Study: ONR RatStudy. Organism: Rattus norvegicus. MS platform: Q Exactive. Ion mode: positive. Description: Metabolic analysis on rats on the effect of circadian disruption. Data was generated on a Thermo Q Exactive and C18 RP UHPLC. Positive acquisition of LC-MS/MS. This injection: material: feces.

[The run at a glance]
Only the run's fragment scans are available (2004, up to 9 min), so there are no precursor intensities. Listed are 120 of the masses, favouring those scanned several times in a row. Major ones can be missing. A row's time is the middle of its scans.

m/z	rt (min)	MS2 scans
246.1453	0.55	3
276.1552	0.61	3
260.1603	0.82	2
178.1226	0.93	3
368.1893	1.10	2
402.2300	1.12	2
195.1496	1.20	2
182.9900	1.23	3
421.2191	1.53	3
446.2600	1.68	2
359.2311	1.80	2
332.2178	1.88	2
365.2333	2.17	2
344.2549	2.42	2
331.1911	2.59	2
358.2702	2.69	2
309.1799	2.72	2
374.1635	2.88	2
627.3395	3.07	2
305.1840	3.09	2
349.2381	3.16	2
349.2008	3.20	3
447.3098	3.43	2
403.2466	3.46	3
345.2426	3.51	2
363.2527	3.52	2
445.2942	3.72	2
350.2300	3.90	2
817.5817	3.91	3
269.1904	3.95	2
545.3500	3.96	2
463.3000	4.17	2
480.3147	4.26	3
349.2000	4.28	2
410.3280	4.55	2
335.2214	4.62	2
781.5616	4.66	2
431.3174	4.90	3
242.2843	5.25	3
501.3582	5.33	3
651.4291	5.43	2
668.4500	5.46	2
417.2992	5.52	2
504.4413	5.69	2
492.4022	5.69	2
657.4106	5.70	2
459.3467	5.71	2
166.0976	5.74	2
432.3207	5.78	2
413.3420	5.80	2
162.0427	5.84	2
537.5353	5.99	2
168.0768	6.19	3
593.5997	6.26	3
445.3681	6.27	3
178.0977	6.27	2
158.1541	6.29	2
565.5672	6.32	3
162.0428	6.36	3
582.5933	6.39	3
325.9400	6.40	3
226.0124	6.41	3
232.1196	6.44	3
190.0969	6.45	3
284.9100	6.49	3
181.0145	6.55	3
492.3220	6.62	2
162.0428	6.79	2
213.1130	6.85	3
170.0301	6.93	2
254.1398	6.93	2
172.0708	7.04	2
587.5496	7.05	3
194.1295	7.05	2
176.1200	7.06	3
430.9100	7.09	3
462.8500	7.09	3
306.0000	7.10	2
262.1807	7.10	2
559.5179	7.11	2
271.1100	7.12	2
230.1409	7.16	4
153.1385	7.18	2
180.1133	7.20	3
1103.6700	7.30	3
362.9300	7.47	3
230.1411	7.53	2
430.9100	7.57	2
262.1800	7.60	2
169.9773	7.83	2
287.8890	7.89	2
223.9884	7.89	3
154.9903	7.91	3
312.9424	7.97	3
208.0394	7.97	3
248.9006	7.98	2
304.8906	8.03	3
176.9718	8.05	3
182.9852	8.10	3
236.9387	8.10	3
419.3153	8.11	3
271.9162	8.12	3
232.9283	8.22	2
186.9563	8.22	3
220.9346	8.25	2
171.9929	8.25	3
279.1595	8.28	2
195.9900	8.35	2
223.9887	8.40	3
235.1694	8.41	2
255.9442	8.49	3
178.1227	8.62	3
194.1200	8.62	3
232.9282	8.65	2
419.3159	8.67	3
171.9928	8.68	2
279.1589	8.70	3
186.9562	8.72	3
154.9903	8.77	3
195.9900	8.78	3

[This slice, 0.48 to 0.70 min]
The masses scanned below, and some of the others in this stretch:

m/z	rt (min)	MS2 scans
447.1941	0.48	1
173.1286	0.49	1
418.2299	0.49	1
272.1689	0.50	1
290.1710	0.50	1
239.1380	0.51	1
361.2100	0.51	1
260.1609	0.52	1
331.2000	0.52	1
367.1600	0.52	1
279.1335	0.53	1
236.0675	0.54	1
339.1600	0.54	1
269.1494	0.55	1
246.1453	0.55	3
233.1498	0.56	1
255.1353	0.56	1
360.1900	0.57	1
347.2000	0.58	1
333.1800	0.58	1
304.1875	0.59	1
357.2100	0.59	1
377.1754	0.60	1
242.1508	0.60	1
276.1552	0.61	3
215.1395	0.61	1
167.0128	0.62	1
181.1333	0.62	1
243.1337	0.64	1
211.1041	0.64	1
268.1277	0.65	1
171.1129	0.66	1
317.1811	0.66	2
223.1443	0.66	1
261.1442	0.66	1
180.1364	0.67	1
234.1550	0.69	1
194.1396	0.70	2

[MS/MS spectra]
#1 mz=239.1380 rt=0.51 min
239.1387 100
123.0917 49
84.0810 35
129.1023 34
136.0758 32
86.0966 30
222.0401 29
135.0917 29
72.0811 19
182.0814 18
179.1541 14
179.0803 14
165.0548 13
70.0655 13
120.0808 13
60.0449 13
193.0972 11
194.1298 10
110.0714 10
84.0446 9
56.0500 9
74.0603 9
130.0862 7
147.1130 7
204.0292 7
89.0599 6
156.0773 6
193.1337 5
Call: Assigned ions: 123.0917 C7H11N2+, 84.0810 C5H10N+. Likely formula C12H18N2O3 ([M+H]+, ion C12H19N2O3+). (p = 0.77).
Possible structures for C12H18N2O3 [M+H]+ (probability):
  NCCCNC(Cc1ccc(O)cc1)C(=O)O, p=0.35
  something else, p=0.65

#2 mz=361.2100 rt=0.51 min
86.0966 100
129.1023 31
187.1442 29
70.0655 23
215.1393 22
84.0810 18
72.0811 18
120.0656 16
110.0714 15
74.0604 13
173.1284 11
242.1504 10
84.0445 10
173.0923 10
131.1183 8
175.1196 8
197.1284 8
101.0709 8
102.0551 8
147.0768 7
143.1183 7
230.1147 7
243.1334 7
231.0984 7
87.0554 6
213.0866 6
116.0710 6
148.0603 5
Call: Fragments: 215.1393 C10H19N2O3+, 187.1442 C9H19N2O2+, 129.1023 C6H13N2O+, 86.0966 C5H12N+, 84.0810 C5H10N+, 70.0655 C4H8N+. Tentatively Leu-Gln-Thr, CC(C)CC(N)C(=O)NC(CCC(N)=O)C(=O)NC(C(=O)O)C(C)O or a related isomer (C15H28N4O6, [M+H]+). (p = 0.52).
Possible structures for C15H28N4O6 [M+H]+ (probability):
  Leu-Gln-Thr, CC(C)CC(N)C(=O)NC(CCC(N)=O)C(=O)NC(C(=O)O)C(C)O, p=0.33
  Leu-Thr-Gln, CC(C)CC(N)C(=O)NC(C(=O)NC(CCC(N)=O)C(=O)O)C(C)O, p=0.05
  Ile-Gln-Thr, CCC(C)C(N)C(=O)NC(CCC(N)=O)C(=O)NC(C(=O)O)C(C)O, p=0.05
  something else, p=0.57

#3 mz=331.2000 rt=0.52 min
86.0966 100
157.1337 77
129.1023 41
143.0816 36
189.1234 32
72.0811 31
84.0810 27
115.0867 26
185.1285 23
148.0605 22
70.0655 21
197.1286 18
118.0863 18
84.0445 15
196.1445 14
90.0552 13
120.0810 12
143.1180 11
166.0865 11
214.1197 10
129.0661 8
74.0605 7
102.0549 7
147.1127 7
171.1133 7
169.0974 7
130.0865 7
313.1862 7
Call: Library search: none. Tentative formulas, best first: C19H27N2O3+, score 0.51. If right, neutral C19H26N2O3, [M+H]+. Under C19H27N2O3+: fragment formulas: 157.1337 C8H17N2O+, 129.1023 C6H13N2O+, 86.0966 C5H12N+.

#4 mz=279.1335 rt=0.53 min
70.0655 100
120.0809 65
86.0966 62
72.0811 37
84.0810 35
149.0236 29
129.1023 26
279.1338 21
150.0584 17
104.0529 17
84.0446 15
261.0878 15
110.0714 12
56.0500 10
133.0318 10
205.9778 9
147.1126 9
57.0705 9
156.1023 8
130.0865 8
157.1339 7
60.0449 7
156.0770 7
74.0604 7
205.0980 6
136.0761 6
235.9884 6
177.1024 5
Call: Fragment formulas: 120.0809 C8H10N+, 86.0966 C5H12N+, 70.0655 C4H8N+. Tentatively prolyltyrosine, O=C(O)C(Cc1ccc(O)cc1)NC(=O)C1CCCN1 or a related isomer (C14H18N2O4, [M+H]+). (p = 0.60) Class: Carboxylic acids and derivatives.

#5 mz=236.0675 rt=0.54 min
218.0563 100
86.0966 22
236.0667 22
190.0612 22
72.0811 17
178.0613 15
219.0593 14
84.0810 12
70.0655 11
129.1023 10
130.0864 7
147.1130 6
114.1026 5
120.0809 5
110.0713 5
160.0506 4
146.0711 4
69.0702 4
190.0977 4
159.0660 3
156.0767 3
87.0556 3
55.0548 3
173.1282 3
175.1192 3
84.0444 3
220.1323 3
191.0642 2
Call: Peaks explained: 218.0563 C10H8N3O3+, 190.0612 C9H8N3O2+, 178.0613 C8H8N3O2+, 120.0809 C8H10N+. Likely formula C10H9N3O4 ([M+H]+, ion C10H10N3O4+). (p = 0.89)

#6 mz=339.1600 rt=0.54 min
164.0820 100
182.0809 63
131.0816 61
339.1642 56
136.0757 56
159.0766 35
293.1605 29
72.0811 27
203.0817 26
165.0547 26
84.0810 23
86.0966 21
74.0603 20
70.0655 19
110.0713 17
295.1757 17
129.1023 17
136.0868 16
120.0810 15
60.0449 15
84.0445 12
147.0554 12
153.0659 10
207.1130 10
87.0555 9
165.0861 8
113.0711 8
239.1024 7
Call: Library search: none. No confident formula. Low-mass fragments fit 86.0966 C5H12N+, 84.0810 C5H10N+, 74.0603 C3H8NO+, 72.0811 C4H10N+, 70.0655 C4H8N+. Commonly read as 86.0966 (leucine or isoleucine immonium), 84.0810 (lysine or pipecolate immonium), 70.0655 (proline immonium), though other structures fit.

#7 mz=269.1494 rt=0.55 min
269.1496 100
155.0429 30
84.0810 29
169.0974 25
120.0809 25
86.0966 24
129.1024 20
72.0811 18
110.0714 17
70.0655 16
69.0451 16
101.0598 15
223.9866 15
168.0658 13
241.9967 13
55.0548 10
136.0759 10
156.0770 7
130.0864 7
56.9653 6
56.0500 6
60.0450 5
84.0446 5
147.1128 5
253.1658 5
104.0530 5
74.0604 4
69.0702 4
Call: Ion formula probably C13H21N2O4+. Another ion of the same compound would help confirm this. (p = 0.70)

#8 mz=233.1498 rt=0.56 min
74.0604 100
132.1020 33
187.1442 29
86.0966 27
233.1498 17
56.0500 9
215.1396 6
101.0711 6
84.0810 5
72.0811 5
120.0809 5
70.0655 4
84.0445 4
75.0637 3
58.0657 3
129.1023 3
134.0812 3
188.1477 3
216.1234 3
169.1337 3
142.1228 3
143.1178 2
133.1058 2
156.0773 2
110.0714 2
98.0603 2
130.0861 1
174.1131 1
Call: Fragment formulas: 215.1396 C10H19N2O3+, 187.1442 C9H19N2O2+, 132.1020 C6H14NO2+, 86.0966 C5H12N+, 74.0604 C3H8NO+, 56.0500 C3H6N+. Likely formula C10H20N2O4 ([M+H]+, ion C10H21N2O4+). (p = 0.97) Class: Carboxylic acids and derivatives.

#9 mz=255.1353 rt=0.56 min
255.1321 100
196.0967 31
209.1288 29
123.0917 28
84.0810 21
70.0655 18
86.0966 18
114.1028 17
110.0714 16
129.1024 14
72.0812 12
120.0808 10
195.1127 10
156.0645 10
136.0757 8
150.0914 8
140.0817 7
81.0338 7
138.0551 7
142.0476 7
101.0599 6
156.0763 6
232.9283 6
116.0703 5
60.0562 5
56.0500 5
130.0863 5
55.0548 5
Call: Ion formula probably C12H19N2O4+. A better scan would help confirm this. (p = 0.64)

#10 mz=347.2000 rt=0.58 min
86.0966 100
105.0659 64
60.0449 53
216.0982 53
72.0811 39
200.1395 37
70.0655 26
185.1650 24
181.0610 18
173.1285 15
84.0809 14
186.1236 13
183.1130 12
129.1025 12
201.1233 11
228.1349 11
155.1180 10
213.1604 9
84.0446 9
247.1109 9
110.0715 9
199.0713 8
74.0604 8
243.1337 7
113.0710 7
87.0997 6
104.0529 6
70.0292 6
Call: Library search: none. Tentative formulas, best first: C16H31N2O4S+, score 0.24. Low-mass fragments fit 86.0966 C5H12N+, 84.0809 C5H10N+, 72.0811 C4H10N+, 70.0655 C4H8N+, 60.0449 C2H6NO+. Commonly read as 86.0966 (leucine or isoleucine immonium), 70.0655 (proline immonium), though other structures fit.

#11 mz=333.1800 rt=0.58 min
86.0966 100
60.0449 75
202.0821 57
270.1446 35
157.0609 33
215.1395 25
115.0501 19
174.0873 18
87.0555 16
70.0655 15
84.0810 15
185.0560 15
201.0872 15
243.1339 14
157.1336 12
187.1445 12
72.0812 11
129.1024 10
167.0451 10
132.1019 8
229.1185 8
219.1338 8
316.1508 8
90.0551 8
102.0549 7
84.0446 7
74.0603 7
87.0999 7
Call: Ion formula probably C18H25N2O4+. The call may need more than this one scan. (p = 0.52).
Possible structures for C18H24N2O4 [M+H]+ (probability):
  Isoxaben, CCC(C)(CC)c1cc(NC(=O)c2c(OC)cccc2OC)on1, p=0.42
  something else, p=0.58

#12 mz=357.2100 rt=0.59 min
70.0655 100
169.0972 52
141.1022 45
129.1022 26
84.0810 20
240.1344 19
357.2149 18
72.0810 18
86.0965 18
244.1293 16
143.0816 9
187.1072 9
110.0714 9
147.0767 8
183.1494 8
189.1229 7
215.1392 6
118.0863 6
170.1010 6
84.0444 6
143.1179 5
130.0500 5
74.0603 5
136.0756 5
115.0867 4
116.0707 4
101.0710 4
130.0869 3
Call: Assigned product ions: 169.0972 C8H13N2O2+, 141.1022 C7H13N2O+, 70.0655 C4H8N+. Likely formula C16H28N4O5 ([M+H]+, ion C16H29N4O5+). (p = 0.74)

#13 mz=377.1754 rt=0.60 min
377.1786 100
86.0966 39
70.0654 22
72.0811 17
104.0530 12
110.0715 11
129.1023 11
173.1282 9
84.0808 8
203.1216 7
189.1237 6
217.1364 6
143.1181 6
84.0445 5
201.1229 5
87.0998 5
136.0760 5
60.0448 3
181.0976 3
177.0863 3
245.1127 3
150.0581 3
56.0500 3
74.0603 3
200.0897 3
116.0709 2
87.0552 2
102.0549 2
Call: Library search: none. No confident formula. Low-mass fragments fit 86.0966 C5H12N+, 84.0808 C5H10N+, 84.0445 C4H6NO+, 72.0811 C4H10N+, 70.0654 C4H8N+. Commonly read as 86.0966 (leucine or isoleucine immonium), 84.0808 (lysine or pipecolate immonium), 70.0654 (proline immonium), though other structures fit.

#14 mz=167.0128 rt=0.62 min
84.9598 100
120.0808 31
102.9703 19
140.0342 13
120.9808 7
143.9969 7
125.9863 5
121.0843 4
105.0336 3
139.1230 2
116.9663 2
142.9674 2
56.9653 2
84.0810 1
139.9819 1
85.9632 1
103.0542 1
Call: Probably not a sample metabolite as such: calcium adduct ion, CaC5H7N2O2+. (p = 0.86)

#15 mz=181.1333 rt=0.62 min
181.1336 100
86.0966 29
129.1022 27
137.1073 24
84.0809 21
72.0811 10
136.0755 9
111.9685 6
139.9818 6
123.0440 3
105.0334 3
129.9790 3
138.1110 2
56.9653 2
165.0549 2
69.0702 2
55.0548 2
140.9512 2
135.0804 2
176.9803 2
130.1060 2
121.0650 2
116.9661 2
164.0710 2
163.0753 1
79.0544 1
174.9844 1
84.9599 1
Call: Ion formula probably C10H17N2O+. A better scan would help confirm this. (p = 0.75)

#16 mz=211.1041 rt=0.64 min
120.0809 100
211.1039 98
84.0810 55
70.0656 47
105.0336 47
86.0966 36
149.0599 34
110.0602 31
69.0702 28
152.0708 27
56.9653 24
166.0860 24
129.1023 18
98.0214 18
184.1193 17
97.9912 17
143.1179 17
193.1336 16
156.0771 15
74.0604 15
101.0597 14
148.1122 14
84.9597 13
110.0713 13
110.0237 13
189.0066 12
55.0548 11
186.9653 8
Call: Fragments: 120.0809 C8H10N+, 84.0810 C5H10N+, 70.0656 C4H8N+. Ion formula probably C8H16N2NaO3+. (p = 0.51)

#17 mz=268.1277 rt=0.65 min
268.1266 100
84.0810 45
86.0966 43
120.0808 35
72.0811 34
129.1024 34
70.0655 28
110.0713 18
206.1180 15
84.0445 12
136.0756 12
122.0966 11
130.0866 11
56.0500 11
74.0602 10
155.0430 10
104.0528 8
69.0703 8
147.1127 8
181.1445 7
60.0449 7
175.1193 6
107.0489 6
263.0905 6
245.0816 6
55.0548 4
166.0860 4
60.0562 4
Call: Likely formula C10H19N3O4 ([M+Na]+, ion C10H19N3NaO4+). Another ion of the same compound would help confirm this. (p = 0.76)

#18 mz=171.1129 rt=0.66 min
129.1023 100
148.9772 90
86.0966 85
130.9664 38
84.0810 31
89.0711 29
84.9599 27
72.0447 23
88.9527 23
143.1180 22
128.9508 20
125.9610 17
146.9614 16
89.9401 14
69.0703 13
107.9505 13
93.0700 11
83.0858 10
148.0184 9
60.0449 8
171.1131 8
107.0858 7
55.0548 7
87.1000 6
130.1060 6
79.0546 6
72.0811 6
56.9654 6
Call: Peaks explained: 129.1023 C6H13N2O+, 89.0711 C3H9N2O+, 86.0966 C5H12N+, 84.0810 C5H10N+. Likely formula C8H14N2O2 ([M+H]+, ion C8H15N2O2+). (p = 0.77)

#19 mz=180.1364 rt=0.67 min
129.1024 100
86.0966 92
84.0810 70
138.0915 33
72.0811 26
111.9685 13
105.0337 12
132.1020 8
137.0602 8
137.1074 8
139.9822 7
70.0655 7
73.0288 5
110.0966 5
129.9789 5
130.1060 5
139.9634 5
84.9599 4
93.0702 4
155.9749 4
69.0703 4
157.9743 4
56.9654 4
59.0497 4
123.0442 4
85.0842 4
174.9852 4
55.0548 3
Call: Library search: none. No confident formula. Low-mass fragments fit 137.1074 C8H13N2+, 86.0966 C5H12N+, 84.0810 C5H10N+, 72.0811 C4H10N+, 70.0655 C4H8N+. Commonly read as 86.0966 (leucine or isoleucine immonium), 84.0810 (lysine or pipecolate immonium), though other structures fit.

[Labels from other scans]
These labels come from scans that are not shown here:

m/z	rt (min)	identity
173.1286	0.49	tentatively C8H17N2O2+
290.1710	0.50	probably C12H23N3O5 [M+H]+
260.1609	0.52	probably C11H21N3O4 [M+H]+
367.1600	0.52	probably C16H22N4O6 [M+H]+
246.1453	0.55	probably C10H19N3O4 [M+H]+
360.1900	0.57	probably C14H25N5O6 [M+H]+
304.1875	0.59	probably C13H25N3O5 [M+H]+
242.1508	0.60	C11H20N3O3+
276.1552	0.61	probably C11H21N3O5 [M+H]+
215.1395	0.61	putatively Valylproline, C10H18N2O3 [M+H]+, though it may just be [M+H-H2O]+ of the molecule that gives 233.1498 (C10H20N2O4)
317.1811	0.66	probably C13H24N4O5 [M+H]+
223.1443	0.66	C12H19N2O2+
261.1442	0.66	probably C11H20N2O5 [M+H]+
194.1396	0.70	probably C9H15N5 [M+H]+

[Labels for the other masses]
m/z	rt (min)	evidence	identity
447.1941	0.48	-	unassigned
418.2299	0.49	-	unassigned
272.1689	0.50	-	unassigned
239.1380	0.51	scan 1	probably C12H18N2O3 [M+H]+
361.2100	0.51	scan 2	tentatively Leu-Gln-Thr or an isomer, C15H28N4O6 [M+H]+
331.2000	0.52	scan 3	unassigned
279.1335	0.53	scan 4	tentatively prolyltyrosine or an isomer, C14H18N2O4 [M+H]+
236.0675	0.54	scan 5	probably C10H9N3O4 [M+H]+
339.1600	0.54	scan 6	unassigned
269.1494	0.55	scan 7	tentatively C13H21N2O4+
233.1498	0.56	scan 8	probably C10H20N2O4 [M+H]+
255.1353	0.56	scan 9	tentatively C12H19N2O4+
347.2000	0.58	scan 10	unassigned
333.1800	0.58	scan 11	tentatively C18H25N2O4+
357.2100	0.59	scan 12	probably C16H28N4O5 [M+H]+
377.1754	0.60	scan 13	unassigned
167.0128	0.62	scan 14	probably a calcium adduct ion
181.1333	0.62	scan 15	tentatively C10H17N2O+
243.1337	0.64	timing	probably [M+H-H2O]+ of the molecule that gives 261.1442 (C11H20N2O5)
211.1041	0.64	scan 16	tentatively C8H16N2NaO3+
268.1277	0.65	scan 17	probably C10H19N3O4 [M+Na]+
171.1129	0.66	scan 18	probably C8H14N2O2 [M+H]+
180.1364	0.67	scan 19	unassigned
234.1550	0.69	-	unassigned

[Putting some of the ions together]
- At 0.66 min, 2 masses probably come from one molecule, C11H20N2O5: 261.1442 [M+H]+ and 243.1337 [M+H-H2O]+.